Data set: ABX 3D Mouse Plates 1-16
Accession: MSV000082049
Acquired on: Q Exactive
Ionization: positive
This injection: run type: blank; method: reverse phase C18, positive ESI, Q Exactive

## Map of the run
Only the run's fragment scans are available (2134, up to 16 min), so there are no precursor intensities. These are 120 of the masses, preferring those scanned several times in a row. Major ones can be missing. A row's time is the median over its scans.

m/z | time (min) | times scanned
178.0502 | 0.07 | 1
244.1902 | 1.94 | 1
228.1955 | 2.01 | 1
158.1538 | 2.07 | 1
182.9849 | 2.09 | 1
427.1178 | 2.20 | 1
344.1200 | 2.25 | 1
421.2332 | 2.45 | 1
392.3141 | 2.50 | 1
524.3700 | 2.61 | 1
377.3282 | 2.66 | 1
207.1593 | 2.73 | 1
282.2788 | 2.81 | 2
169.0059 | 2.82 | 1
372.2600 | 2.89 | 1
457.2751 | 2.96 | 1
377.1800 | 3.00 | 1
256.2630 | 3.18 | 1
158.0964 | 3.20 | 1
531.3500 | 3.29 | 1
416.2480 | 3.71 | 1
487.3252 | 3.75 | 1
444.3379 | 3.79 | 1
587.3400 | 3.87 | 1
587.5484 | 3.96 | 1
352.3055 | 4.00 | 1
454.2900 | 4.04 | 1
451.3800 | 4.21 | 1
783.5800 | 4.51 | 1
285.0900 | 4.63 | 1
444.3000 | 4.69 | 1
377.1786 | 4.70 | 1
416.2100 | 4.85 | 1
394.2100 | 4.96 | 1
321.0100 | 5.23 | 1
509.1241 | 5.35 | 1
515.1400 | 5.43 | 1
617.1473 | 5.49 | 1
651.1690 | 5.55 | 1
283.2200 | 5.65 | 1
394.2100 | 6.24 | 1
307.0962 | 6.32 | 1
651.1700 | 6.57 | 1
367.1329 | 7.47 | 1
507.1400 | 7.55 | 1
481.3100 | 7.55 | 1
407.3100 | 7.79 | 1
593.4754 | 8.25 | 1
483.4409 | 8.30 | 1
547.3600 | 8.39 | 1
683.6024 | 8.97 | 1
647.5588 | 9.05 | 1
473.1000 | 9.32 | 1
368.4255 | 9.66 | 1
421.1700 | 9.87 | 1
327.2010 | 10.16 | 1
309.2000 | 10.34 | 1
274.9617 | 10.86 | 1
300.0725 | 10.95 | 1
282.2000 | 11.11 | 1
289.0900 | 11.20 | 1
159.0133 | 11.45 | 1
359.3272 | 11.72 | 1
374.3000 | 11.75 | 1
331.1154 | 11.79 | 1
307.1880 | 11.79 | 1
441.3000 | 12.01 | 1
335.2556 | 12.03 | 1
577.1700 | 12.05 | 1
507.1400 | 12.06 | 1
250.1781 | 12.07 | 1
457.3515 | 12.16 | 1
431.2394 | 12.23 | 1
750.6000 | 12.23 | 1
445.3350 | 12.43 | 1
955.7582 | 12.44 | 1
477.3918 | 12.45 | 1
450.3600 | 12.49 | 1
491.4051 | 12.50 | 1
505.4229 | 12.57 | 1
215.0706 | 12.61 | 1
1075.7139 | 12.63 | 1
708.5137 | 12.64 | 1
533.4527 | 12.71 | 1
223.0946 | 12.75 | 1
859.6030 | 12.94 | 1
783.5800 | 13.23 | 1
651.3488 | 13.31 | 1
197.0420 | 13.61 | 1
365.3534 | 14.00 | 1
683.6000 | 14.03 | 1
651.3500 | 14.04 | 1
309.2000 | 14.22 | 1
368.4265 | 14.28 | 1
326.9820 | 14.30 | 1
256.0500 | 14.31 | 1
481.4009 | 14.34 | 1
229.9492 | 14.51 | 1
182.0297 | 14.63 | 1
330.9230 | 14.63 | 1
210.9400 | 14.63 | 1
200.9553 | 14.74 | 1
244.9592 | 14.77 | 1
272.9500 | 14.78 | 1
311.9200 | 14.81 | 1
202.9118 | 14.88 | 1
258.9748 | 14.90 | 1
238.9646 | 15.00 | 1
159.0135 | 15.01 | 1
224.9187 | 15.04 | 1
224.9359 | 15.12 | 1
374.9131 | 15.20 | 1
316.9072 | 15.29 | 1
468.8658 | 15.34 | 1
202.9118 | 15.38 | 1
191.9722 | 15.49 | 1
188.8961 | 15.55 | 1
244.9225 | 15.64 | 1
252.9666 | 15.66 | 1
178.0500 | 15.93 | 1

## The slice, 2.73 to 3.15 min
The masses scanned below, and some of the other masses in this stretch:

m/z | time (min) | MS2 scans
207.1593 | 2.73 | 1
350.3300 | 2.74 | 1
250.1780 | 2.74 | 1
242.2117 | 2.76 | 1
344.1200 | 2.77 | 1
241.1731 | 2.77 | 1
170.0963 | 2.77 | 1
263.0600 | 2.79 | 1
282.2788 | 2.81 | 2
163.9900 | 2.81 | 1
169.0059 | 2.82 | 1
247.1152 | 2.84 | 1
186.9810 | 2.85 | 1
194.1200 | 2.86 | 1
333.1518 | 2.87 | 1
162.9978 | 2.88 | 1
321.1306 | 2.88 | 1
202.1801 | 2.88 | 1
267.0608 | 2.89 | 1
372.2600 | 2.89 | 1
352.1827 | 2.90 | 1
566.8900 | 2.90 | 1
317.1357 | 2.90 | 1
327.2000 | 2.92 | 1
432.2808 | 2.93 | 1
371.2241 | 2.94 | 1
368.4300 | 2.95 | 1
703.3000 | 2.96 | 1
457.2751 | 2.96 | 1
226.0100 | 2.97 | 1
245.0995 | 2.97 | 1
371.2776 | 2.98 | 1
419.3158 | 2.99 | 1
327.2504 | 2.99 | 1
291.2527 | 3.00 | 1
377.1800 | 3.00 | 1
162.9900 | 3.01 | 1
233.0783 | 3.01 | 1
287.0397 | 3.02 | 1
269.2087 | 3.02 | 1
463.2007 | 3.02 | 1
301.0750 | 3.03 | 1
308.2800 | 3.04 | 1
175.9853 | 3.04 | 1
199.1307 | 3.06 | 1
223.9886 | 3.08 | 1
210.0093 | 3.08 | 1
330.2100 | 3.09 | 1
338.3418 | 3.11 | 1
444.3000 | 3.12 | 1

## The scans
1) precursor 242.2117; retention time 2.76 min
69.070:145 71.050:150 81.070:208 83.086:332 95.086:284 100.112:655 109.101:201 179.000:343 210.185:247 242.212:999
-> Neutral losses: CH4O to 210.185. Ion C14H28NO2+, likely [M+H]+ of C14H27NO2; structure open.
Candidates for C14H27NO2 [M+H]+, with the chance of each: methyl (Z)-13-aminotridec-8-enoate, COC(=O)CCCCCCC=CCCCCN: 0.40 | 14-aminotetradec-9-enoic acid, NCCCCC=CCCCCCCCC(=O)O: 0.05 | other: 0.55

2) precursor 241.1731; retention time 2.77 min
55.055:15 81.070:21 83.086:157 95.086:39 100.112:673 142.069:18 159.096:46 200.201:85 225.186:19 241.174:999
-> [M+H]+ of C13H24N2S; probably N,N'-Dicyclohexylthiourea, S=C(NC1CCCCC1)NC1CCCCC1 or a near isomer. Likely class: Thioureas.
Candidates for C13H24N2S [M+H]+, with the chance of each: N,N'-Dicyclohexylthiourea, S=C(NC1CCCCC1)NC1CCCCC1: 0.44 | other: 0.56

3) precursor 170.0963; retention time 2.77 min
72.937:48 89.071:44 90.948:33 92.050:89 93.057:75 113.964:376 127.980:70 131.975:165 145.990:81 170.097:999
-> Neutral losses: C6H6 to 92.050. Best ion formula, uncertain: C12H12N+.

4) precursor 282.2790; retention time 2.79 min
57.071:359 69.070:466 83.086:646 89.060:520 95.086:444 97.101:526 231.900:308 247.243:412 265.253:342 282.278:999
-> Neutral losses: NH3 to 265.253, H2O + NH3 to 247.243. Ion formula C18H36NO+; adduct and structure open. Likely class: Fatty Acyls.

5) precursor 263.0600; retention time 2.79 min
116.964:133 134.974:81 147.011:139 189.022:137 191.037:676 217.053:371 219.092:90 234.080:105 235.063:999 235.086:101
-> Reads as iron adduct ion (FeC9H19O5+).

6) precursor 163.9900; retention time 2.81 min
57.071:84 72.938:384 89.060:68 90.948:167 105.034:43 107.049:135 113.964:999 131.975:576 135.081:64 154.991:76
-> Reads as inorganic or metal-containing ion.

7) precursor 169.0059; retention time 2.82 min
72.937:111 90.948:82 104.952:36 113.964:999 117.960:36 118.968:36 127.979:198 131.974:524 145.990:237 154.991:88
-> Reads as iron adduct ion (FeC5H9N2O+).

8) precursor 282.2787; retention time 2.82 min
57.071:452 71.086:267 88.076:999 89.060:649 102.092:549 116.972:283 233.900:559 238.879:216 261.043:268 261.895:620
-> Ion C18H36NO+, likely [M+H]+ of C18H35NO; structure open.

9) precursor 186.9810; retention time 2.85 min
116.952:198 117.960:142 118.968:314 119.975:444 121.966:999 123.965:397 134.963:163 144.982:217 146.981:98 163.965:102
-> Reads as inorganic or metal-containing ion.

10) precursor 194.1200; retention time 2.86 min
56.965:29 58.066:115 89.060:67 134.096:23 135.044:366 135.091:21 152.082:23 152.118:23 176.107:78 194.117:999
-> Ion C11H16NO2+, likely [M+H]+ of C11H15NO2; structure open.

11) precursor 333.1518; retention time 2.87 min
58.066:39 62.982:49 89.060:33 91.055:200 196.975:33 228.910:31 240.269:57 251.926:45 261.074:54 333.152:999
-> Small ions: 91.055 C7H7+, 89.060 C4H9O2+, 58.066 C3H8N+. Commonly read as 91.055 (benzyl or tropylium), 89.060 (polyethylene glycol unit), though other structures fit. No confident formula. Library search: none.

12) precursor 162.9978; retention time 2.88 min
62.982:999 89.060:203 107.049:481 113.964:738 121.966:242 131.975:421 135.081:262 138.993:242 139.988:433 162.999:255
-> No confident formula. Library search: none.

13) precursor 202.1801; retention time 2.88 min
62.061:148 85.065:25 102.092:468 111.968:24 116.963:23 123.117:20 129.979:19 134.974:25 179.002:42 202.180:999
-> [M+H]+ of C11H23NO2, probably 4-Hydroxy-1-(2-hydroxyethyl)-2,2,6,6-tetramethylpiperidine, CC1(C)CC(O)CC(C)(C)N1CCO. Likely class: Piperidines.
Candidates for C11H23NO2 [M+H]+, with the chance of each: 4-Hydroxy-1-(2-hydroxyethyl)-2,2,6,6-tetramethylpiperidine, CC1(C)CC(O)CC(C)(C)N1CCO: 0.77 | 1-(2-hydroxyethyl)-2,2,5,6-tetramethylpiperidin-4-ol, CC1C(O)CC(C)(C)N(CCO)C1C: 0.04 | 1-(2-hydroxyethyl)-2,2,5,5-tetramethylpiperidin-4-ol, CC1(C)CN(CCO)C(C)(C)CC1O: 0.04 | other: 0.15

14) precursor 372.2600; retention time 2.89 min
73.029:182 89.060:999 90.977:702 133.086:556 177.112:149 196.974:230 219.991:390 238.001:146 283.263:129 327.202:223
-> Neutral losses: C2H7N to 327.202. Small ions: 89.060 C4H9O2+, 73.029 C3H5O2+. Commonly read as 89.060 (polyethylene glycol unit), though other structures fit. No confident formula. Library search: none.

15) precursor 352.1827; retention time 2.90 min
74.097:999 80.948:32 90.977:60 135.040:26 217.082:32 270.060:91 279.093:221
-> Small ions: 74.097 C4H12N+. No confident formula. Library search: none.

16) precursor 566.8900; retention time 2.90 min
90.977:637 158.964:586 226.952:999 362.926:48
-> Reads as salt cluster ion.

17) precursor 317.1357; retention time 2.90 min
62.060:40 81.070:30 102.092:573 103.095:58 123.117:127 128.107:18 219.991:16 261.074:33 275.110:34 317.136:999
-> Small ions: 123.117 C9H15+, 81.070 C6H9+, 62.060 C2H8NO+. No confident formula. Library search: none.

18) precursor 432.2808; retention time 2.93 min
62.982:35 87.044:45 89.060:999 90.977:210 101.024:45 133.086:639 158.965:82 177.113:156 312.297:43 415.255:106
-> Nonaethylene glycol, OCCOCCOCCOCCOCCOCCOCCOCCOCCO or a close isomer (C18H38O10, [M+NH4]+).
Candidates for C18H38O10 [M+NH4]+, with the chance of each: Nonaethylene glycol, OCCOCCOCCOCCOCCOCCOCCOCCOCCO: 0.42 | other: 0.58

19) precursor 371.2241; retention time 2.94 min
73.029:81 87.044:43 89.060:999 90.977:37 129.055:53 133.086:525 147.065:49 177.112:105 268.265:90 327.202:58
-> Small ions: 89.060 C4H9O2+, 73.029 C3H5O2+. Commonly read as 89.060 (polyethylene glycol unit), though other structures fit. Candidate ion formulas, none certain: C20H35O4S+ 0.11. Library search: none.

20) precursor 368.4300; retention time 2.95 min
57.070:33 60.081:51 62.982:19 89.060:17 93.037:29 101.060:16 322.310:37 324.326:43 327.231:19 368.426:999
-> Small ions: 89.060 C4H9O2+, 60.081 C3H10N+, 57.070 C4H9+. Commonly read as 89.060 (polyethylene glycol unit), though other structures fit. No confident formula. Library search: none.

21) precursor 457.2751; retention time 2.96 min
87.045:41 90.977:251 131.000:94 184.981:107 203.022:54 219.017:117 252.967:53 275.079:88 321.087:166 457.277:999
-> Small ions: 87.045 C4H7O2+. No confident formula. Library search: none.

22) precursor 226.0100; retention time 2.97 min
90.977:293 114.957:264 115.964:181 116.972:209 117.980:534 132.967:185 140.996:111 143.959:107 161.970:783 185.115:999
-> Reads as inorganic or metal-containing ion.

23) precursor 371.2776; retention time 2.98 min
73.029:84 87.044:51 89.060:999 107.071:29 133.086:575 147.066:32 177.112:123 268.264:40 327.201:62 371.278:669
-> Ion C19H40NaO5+, likely [M+Na]+ of C19H40O5; structure open.
Candidates for C19H40O5 [M+Na]+, with the chance of each: 3-(2-hydroxy-3-tridecoxypropoxy)propane-1,2-diol, CCCCCCCCCCCCCOCC(O)COCC(O)CO: 0.09 | 2-[2-[2-(2-undecoxyethoxy)ethoxy]ethoxy]ethanol, CCCCCCCCCCCOCCOCCOCCOCCO: 0.03 | other: 0.88

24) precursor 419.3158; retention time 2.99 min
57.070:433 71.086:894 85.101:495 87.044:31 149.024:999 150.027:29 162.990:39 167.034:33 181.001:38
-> Ion C26H43O4+, likely [M+H]+ of C26H42O4; structure open.

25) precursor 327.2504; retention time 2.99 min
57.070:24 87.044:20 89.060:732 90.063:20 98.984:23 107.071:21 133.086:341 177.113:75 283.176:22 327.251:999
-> Best ion formula, uncertain: C17H36NaO4+.

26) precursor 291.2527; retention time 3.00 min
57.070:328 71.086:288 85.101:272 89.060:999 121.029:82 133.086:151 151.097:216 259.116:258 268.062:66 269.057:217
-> [M+H]+ of C16H34O4; a weak lead is 2-[2-(2-decoxyethoxy)ethoxy]ethanol, CCCCCCCCCCOCCOCCOCCO or something close to it.
Candidates for C16H34O4 [M+H]+, with the chance of each: 2-[2-(2-decoxyethoxy)ethoxy]ethanol, CCCCCCCCCCOCCOCCOCCO: 0.32 | 2-[2-(2-decan-2-yloxyethoxy)ethoxy]ethanol, CCCCCCCCC(C)OCCOCCOCCO: 0.04 | other: 0.64

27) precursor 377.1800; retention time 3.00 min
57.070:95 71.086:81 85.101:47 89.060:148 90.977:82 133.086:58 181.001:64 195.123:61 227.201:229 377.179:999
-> Small ions: 89.060 C4H9O2+, 85.101 C6H13+, 71.086 C5H11+, 57.070 C4H9+. Commonly read as 89.060 (polyethylene glycol unit), though other structures fit. No confident formula. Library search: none.

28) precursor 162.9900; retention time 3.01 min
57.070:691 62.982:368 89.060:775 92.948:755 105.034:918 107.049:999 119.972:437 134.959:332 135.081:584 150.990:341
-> Neutral losses: C2H4 to 134.959. No confident formula. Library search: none.

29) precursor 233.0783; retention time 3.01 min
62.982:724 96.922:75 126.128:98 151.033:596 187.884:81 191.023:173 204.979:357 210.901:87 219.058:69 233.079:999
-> No confident formula. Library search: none.

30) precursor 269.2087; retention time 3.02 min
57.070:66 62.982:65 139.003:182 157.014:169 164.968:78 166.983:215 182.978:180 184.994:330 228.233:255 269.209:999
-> Small ions: 57.070 C4H9+. No confident formula. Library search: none.

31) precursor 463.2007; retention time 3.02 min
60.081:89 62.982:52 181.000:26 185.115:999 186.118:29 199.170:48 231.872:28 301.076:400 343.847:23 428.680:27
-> Small ions: 60.081 C3H10N+. Candidate ion formulas, none certain: C22H31N4O5S+ 0.09. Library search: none.

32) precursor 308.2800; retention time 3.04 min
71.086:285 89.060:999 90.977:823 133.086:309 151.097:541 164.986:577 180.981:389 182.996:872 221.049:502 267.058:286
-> Appears at about the same time as scan 26, and the two masses fit one molecule, C16H34O4, as [M+H]+ there and [M+NH4]+ here. The ion is then C16H38NO4+.

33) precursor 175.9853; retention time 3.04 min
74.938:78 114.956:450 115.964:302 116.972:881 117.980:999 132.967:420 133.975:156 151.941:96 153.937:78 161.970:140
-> Reads as inorganic or metal-containing ion.

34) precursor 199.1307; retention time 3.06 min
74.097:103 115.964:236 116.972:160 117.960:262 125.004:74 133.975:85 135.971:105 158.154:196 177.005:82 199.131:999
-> Small ions: 74.097 C4H12N+. No confident formula. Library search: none.

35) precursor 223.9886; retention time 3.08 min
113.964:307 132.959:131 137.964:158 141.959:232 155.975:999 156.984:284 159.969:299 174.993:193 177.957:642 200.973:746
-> Reads as inorganic or metal-containing ion.

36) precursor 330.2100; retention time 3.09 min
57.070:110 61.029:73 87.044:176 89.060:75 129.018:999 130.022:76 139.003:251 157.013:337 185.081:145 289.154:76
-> Small ions: 89.060 C4H9O2+, 87.044 C4H7O2+, 61.029 C2H5O2+, 57.070 C4H9+. No confident formula. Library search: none.

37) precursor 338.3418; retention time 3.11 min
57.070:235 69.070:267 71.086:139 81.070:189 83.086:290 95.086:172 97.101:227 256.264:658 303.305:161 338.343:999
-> Neutral losses: H2O + NH3 to 303.305. Ion C22H44NO+, likely [M+H]+ of C22H43NO; structure open.

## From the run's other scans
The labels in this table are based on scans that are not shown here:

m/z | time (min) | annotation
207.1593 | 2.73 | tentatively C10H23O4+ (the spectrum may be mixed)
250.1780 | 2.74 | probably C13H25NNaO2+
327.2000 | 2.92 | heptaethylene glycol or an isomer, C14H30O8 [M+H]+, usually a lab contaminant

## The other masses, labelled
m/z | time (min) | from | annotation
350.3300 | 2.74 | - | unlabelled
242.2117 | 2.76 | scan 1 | probably C14H27NO2 [M+H]+
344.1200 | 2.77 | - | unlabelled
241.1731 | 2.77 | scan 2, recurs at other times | likely N,N'-Dicyclohexylthiourea or an isomer, C13H24N2S [M+H]+, usually a lab contaminant (perhaps background, or a peak's tail)
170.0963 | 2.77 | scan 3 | tentatively C12H12N+
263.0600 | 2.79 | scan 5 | probably an iron adduct ion
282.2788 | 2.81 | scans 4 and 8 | probably C18H35NO [M+H]+
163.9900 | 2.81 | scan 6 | probably an inorganic or metal-containing ion
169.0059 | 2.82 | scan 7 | probably an iron adduct ion
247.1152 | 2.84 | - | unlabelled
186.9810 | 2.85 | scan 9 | probably an inorganic or metal-containing ion
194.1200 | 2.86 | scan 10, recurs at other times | probably C11H15NO2 [M+H]+ (perhaps background, or a peak's tail)
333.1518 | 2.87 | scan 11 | unlabelled
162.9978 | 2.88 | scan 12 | unlabelled
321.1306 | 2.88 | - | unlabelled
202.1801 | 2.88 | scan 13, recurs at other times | likely 4-Hydroxy-1-(2-hydroxyethyl)-2,2,6,6-tetramethylpiperidine, C11H23NO2 [M+H]+, usually a lab contaminant (perhaps background, or a peak's tail)
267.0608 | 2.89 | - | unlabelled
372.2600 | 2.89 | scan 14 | unlabelled
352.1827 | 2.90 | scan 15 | unlabelled
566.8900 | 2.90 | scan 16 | probably a salt cluster ion
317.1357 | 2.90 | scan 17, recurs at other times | unlabelled (perhaps background, or a peak's tail)
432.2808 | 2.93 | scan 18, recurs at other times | Nonaethylene glycol or an isomer, C18H38O10 [M+NH4]+, usually a lab contaminant (perhaps background, or a peak's tail)
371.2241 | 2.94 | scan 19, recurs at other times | unlabelled (perhaps background, or a peak's tail)
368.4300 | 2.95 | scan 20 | unlabelled
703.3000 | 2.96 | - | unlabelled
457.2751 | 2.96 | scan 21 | unlabelled
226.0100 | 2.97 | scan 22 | probably an inorganic or metal-containing ion
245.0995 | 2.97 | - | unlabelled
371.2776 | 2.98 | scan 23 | probably C19H40O5 [M+Na]+
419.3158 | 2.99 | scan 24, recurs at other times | probably C26H42O4 [M+H]+ (perhaps background, or a peak's tail)
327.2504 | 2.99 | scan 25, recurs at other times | tentatively C17H36NaO4+ (perhaps background, or a peak's tail)
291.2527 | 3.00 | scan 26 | tentatively 2-[2-(2-decoxyethoxy)ethoxy]ethanol or an isomer, C16H34O4 [M+H]+, usually a lab contaminant
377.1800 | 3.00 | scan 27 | unlabelled
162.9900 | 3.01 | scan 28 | unlabelled
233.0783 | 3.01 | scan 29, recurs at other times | unlabelled (perhaps background, or a peak's tail)
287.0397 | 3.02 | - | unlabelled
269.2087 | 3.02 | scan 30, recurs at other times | unlabelled (perhaps background, or a peak's tail)
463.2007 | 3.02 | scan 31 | unlabelled
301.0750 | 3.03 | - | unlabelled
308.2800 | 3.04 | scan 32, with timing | probably [M+NH4]+ of the molecule that gives 291.2527 (tentatively 2-[2-(2-decoxyethoxy)ethoxy]ethanol or an isomer), usually a lab contaminant
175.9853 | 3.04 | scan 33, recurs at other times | probably an inorganic or metal-containing ion (perhaps background, or a peak's tail)
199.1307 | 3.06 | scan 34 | unlabelled
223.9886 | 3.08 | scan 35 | probably an inorganic or metal-containing ion
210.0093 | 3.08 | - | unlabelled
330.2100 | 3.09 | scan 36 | unlabelled
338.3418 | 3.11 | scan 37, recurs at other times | probably C22H43NO [M+H]+ (perhaps background, or a peak's tail)
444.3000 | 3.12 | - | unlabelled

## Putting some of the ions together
- At 3.00 min, 2 masses probably come from one molecule, tentatively 2-[2-(2-decoxyethoxy)ethoxy]ethanol or an isomer (C16H34O4), usually a lab contaminant: 291.2527 [M+H]+ and 308.2800 [M+NH4]+.